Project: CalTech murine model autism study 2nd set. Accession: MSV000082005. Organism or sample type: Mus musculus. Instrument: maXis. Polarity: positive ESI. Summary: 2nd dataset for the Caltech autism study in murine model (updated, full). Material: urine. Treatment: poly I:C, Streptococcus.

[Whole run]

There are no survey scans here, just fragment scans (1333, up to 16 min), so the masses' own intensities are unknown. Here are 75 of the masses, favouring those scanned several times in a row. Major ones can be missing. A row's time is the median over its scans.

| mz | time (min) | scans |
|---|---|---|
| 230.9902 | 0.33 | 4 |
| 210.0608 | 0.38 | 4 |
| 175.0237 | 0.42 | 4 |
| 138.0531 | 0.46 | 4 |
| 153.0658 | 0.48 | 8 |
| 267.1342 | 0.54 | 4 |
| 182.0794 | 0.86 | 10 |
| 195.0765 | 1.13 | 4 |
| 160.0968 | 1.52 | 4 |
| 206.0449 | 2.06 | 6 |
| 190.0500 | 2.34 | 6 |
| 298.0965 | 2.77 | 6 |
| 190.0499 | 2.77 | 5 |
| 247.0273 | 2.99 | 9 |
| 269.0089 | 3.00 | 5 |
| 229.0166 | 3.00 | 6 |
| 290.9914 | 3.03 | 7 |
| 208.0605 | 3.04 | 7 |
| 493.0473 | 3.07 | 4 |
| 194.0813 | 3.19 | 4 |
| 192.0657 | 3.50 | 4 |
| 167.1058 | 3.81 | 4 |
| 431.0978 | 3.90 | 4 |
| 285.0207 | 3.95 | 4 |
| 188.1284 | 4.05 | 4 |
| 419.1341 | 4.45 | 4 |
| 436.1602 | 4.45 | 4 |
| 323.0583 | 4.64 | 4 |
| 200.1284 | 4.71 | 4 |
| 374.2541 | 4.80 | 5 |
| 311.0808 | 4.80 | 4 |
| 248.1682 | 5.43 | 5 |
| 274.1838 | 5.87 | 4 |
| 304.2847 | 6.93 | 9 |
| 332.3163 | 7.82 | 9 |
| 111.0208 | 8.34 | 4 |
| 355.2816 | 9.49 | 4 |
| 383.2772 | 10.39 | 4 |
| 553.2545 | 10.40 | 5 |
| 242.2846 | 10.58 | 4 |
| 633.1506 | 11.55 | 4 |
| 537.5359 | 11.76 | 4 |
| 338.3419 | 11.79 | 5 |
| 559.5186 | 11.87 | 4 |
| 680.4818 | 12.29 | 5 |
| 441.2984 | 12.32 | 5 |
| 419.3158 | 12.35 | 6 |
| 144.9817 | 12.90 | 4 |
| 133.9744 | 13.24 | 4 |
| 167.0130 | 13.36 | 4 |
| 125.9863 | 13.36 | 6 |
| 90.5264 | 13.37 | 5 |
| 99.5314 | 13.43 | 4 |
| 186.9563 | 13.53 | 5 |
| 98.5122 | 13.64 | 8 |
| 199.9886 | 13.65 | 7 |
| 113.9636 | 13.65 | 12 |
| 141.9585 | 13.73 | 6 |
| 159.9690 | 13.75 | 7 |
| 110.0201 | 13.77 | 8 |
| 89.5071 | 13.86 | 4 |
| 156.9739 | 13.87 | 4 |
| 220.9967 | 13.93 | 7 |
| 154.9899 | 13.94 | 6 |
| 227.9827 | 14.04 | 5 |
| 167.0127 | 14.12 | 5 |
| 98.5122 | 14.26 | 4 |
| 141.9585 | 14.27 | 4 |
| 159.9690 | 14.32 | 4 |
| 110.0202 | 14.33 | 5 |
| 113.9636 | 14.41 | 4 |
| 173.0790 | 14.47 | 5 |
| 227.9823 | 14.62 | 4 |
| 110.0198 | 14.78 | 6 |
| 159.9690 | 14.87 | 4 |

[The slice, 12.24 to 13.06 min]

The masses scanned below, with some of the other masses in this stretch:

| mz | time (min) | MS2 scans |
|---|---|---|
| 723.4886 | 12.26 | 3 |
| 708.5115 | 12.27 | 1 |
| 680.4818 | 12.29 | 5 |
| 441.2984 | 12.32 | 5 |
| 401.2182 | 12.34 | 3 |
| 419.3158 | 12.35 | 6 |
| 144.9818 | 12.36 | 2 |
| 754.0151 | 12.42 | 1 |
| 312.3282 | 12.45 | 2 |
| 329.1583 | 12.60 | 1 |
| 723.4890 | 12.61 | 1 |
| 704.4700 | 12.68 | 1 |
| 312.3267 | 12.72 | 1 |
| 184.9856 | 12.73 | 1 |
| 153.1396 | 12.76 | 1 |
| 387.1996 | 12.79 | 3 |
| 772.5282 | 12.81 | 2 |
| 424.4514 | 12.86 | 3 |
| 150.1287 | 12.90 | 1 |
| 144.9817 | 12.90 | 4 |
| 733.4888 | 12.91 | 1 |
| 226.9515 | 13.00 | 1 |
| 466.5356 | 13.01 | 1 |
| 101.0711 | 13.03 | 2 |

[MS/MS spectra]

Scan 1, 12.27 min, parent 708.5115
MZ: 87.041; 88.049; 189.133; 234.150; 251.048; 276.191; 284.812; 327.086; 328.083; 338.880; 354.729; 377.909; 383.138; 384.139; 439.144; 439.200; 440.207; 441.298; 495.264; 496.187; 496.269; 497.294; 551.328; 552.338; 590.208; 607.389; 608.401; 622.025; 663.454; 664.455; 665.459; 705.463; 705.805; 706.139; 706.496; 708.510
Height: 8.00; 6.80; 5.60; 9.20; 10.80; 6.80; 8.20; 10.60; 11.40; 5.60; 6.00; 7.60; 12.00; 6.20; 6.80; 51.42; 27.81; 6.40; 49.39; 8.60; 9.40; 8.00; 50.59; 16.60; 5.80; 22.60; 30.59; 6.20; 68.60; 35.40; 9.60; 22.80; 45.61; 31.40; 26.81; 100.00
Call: Neutral losses: C2H7N to 663.454. Formula candidates: C37H76NO7P2+, score 0.14.

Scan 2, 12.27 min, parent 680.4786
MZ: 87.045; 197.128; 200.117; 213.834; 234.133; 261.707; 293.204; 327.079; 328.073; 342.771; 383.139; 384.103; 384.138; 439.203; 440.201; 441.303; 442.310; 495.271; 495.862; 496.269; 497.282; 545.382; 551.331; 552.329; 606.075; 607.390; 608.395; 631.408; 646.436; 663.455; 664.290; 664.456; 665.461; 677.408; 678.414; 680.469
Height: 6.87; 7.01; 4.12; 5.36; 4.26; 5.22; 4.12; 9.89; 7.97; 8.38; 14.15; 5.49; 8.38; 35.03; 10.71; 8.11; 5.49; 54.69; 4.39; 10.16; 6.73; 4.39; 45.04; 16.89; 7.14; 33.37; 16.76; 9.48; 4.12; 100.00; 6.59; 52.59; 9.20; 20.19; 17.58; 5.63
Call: Likely Tris(2,4-di-tert-butylphenyl)phosphate, CC(C)(C)c1ccc(OP(=O)(Oc2ccc(C(C)(C)C)cc2C(C)(C)C)Oc2ccc(C(C)(C)C)cc2C(C)(C)C)c(C(C)(C)C)c1 or a close isomer (C42H63O4P, [M+NH4]+). Estimated probability 0.81.
Annotated peaks:
m/z 663.455 C42H64O4P+
m/z 646.436 C41H61NO3P+
m/z 608.395 C38H57O4P+•
m/z 607.390 C38H56O4P+
m/z 551.331 C34H48O4P+
m/z 497.282 C30H42O4P+
m/z 440.201 C25H31NO4P+
m/z 439.203 C26H32O4P+
m/z 384.138 C21H23NO4P+
m/z 383.139 C22H24O4P+
m/z 328.073 C17H15NO4P+
Candidates for C42H63O4P [M+NH4]+, with the chance of each:
0.38 Tris(2,4-di-tert-butylphenyl)phosphate, CC(C)(C)c1ccc(OP(=O)(Oc2ccc(C(C)(C)C)cc2C(C)(C)C)Oc2ccc(C(C)(C)C)cc2C(C)(C)C)c(C(C)(C)C)c1
0.62 none of these

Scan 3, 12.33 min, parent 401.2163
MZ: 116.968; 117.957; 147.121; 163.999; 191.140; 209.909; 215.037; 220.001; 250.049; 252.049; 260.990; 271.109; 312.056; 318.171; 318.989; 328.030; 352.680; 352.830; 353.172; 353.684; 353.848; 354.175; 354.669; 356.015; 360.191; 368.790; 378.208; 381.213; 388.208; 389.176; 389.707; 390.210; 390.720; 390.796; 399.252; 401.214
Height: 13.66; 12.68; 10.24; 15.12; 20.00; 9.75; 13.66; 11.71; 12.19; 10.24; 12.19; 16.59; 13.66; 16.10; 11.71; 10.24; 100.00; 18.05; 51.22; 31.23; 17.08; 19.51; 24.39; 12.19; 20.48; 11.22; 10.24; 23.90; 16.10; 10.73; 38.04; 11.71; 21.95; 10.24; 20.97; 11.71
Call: Neutral losses: HF to 381.213.

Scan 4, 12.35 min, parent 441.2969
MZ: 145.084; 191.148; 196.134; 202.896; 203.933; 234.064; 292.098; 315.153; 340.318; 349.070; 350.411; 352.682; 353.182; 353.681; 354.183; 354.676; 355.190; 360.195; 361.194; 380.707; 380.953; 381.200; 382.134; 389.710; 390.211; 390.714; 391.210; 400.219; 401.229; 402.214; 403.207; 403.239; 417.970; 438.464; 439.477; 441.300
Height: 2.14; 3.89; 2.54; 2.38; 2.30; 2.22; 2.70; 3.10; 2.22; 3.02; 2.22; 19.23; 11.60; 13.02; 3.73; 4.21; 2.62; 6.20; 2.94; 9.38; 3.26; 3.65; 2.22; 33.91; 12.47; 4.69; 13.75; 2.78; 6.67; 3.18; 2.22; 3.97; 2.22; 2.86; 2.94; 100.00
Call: The ion is C26H42NaO4+. Another ion of the same compound would help confirm this. Much of the strong signal is not assigned to this ion.

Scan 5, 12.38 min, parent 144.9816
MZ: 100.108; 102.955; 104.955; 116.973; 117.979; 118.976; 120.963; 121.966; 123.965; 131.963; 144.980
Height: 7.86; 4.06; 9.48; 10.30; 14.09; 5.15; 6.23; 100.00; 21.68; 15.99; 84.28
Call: Likely inorganic or metal-containing ion. Estimated probability 0.80.

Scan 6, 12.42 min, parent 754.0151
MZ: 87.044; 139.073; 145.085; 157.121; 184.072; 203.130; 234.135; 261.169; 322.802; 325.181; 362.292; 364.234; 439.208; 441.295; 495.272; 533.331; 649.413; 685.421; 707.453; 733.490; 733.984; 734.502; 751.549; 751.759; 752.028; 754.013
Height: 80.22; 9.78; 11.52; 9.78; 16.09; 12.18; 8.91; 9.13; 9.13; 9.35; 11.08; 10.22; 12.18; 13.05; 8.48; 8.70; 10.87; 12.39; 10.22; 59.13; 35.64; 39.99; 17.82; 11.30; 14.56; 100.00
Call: Tentative composition C29H17NNaO22+.

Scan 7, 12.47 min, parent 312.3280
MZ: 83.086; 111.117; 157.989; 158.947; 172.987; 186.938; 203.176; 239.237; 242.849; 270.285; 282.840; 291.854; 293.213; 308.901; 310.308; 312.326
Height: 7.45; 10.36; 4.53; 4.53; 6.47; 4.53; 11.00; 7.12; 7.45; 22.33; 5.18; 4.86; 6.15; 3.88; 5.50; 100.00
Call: Tentative composition C20H42NO+. A better scan would help confirm this.

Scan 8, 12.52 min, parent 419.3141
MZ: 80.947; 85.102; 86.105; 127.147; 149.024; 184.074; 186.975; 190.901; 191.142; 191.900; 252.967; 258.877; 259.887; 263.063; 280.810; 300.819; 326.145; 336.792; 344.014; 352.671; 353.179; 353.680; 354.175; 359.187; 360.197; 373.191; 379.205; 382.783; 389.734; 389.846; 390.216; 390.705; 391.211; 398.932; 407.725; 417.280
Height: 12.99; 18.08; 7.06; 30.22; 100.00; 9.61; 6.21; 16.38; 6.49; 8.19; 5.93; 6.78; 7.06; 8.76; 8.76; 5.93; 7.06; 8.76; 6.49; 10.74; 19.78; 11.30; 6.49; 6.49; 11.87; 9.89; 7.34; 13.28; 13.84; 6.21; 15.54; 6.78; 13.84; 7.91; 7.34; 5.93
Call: Tentative composition C26H43O4+. Estimated probability 0.66.
Annotated peaks:
m/z 191.142 C13H19O+
m/z 149.024 C8H5O3+
m/z 127.147 C9H19+
m/z 85.102 C6H13+

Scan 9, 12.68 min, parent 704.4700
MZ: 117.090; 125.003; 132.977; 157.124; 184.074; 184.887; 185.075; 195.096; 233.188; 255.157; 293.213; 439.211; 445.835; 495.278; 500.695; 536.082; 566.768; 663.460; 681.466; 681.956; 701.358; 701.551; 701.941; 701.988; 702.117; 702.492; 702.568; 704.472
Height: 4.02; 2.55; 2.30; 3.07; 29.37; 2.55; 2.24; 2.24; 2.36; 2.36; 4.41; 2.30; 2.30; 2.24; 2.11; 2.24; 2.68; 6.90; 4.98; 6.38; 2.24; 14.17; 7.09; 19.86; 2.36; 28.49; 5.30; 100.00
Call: [M+H]+ of PC O-32:8, C40H66NO7P (rule-based lipid annotation).
Annotated peaks:
m/z 704.472 C40H67NO7P+ (precursor)
m/z 663.460 C38H66NO6P+•
m/z 293.213 C18H29O3+
m/z 184.074 C5H15NO4P+
m/z 117.090 C6H13O2+

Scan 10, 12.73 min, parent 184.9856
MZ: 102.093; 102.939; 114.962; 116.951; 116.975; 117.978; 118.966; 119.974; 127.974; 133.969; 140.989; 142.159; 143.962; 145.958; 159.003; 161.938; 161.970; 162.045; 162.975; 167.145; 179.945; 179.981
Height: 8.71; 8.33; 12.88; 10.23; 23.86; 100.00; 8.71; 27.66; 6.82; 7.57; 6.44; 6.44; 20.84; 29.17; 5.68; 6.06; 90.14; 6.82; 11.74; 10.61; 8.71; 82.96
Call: Likely inorganic or metal-containing ion. Estimated probability 0.80.

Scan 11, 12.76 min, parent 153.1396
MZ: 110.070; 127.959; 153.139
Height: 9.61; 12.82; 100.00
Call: Tentative composition C9H17N2+. A better scan would help confirm this.

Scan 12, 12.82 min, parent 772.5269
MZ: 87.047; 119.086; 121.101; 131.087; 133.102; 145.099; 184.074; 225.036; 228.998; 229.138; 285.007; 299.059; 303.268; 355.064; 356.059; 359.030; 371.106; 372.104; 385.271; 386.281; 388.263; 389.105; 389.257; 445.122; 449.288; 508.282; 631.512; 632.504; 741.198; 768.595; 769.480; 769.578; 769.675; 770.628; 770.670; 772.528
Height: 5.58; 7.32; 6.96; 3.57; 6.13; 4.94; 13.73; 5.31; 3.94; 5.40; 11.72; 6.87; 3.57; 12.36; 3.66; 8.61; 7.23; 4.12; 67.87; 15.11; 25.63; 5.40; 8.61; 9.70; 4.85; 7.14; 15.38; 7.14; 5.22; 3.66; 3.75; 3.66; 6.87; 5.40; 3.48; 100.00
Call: The ion is C45H75NO7P+. Estimated probability 0.98.
Annotated peaks:
m/z 772.528 C45H75NO7P+ (precursor)
m/z 631.512 C43H67O3+
m/z 508.282 C27H43NO6P+
m/z 386.281 C21H41NO3P+
m/z 303.268 C21H35O+
m/z 184.074 C5H15NO4P+
m/z 133.102 C10H13+
m/z 121.101 C9H13+
m/z 119.086 C9H11+

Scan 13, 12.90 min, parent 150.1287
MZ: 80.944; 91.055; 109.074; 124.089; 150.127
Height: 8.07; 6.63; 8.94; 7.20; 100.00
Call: Tentative composition C10H16N+. A better scan would help confirm this.

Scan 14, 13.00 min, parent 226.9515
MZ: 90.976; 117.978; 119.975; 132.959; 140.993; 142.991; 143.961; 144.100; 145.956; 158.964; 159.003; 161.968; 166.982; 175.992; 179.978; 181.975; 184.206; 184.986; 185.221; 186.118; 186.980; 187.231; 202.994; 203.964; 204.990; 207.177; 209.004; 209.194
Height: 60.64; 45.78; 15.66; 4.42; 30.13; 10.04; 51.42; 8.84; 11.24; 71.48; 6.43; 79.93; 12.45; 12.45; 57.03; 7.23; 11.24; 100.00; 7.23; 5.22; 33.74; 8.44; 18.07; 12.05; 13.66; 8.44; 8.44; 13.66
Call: Likely salt cluster ion. Estimated probability 0.80.

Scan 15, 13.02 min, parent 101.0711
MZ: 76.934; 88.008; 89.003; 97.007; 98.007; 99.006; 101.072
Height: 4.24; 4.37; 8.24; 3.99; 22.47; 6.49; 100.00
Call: Tentative composition C4H9N2O+. A better scan would help confirm this.

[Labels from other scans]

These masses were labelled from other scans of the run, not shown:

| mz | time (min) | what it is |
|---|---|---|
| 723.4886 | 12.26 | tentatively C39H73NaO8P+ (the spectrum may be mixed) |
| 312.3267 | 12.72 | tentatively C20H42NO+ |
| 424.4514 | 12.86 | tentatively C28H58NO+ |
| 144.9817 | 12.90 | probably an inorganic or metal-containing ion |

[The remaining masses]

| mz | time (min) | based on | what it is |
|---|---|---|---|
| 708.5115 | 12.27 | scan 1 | unknown |
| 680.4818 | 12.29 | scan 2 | likely Tris(2,4-di-tert-butylphenyl)phosphate or an isomer, C42H63O4P [M+NH4]+, usually a lab contaminant |
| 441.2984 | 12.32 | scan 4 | probably C26H42NaO4+ (the spectrum may be mixed) |
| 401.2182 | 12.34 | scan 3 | unknown |
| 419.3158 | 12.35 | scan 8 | tentatively C26H43O4+ |
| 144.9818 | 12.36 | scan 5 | probably an inorganic or metal-containing ion |
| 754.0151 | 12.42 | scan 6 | tentatively C29H17NNaO22+ |
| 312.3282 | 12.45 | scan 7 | tentatively C20H42NO+ |
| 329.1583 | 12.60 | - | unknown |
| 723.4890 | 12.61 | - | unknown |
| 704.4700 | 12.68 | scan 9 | PC O-32:8, C40H66NO7P [M+H]+ |
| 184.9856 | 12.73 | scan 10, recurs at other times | probably an inorganic or metal-containing ion (perhaps background, or a peak's tail) |
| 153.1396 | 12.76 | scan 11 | tentatively C9H17N2+ |
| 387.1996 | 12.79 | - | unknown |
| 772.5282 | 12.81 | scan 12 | C45H75NO7P+ |
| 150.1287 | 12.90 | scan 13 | tentatively C10H16N+ |
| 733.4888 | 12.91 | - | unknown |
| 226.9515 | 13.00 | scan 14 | probably a salt cluster ion |
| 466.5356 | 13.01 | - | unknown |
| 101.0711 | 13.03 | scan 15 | tentatively C4H9N2O+ |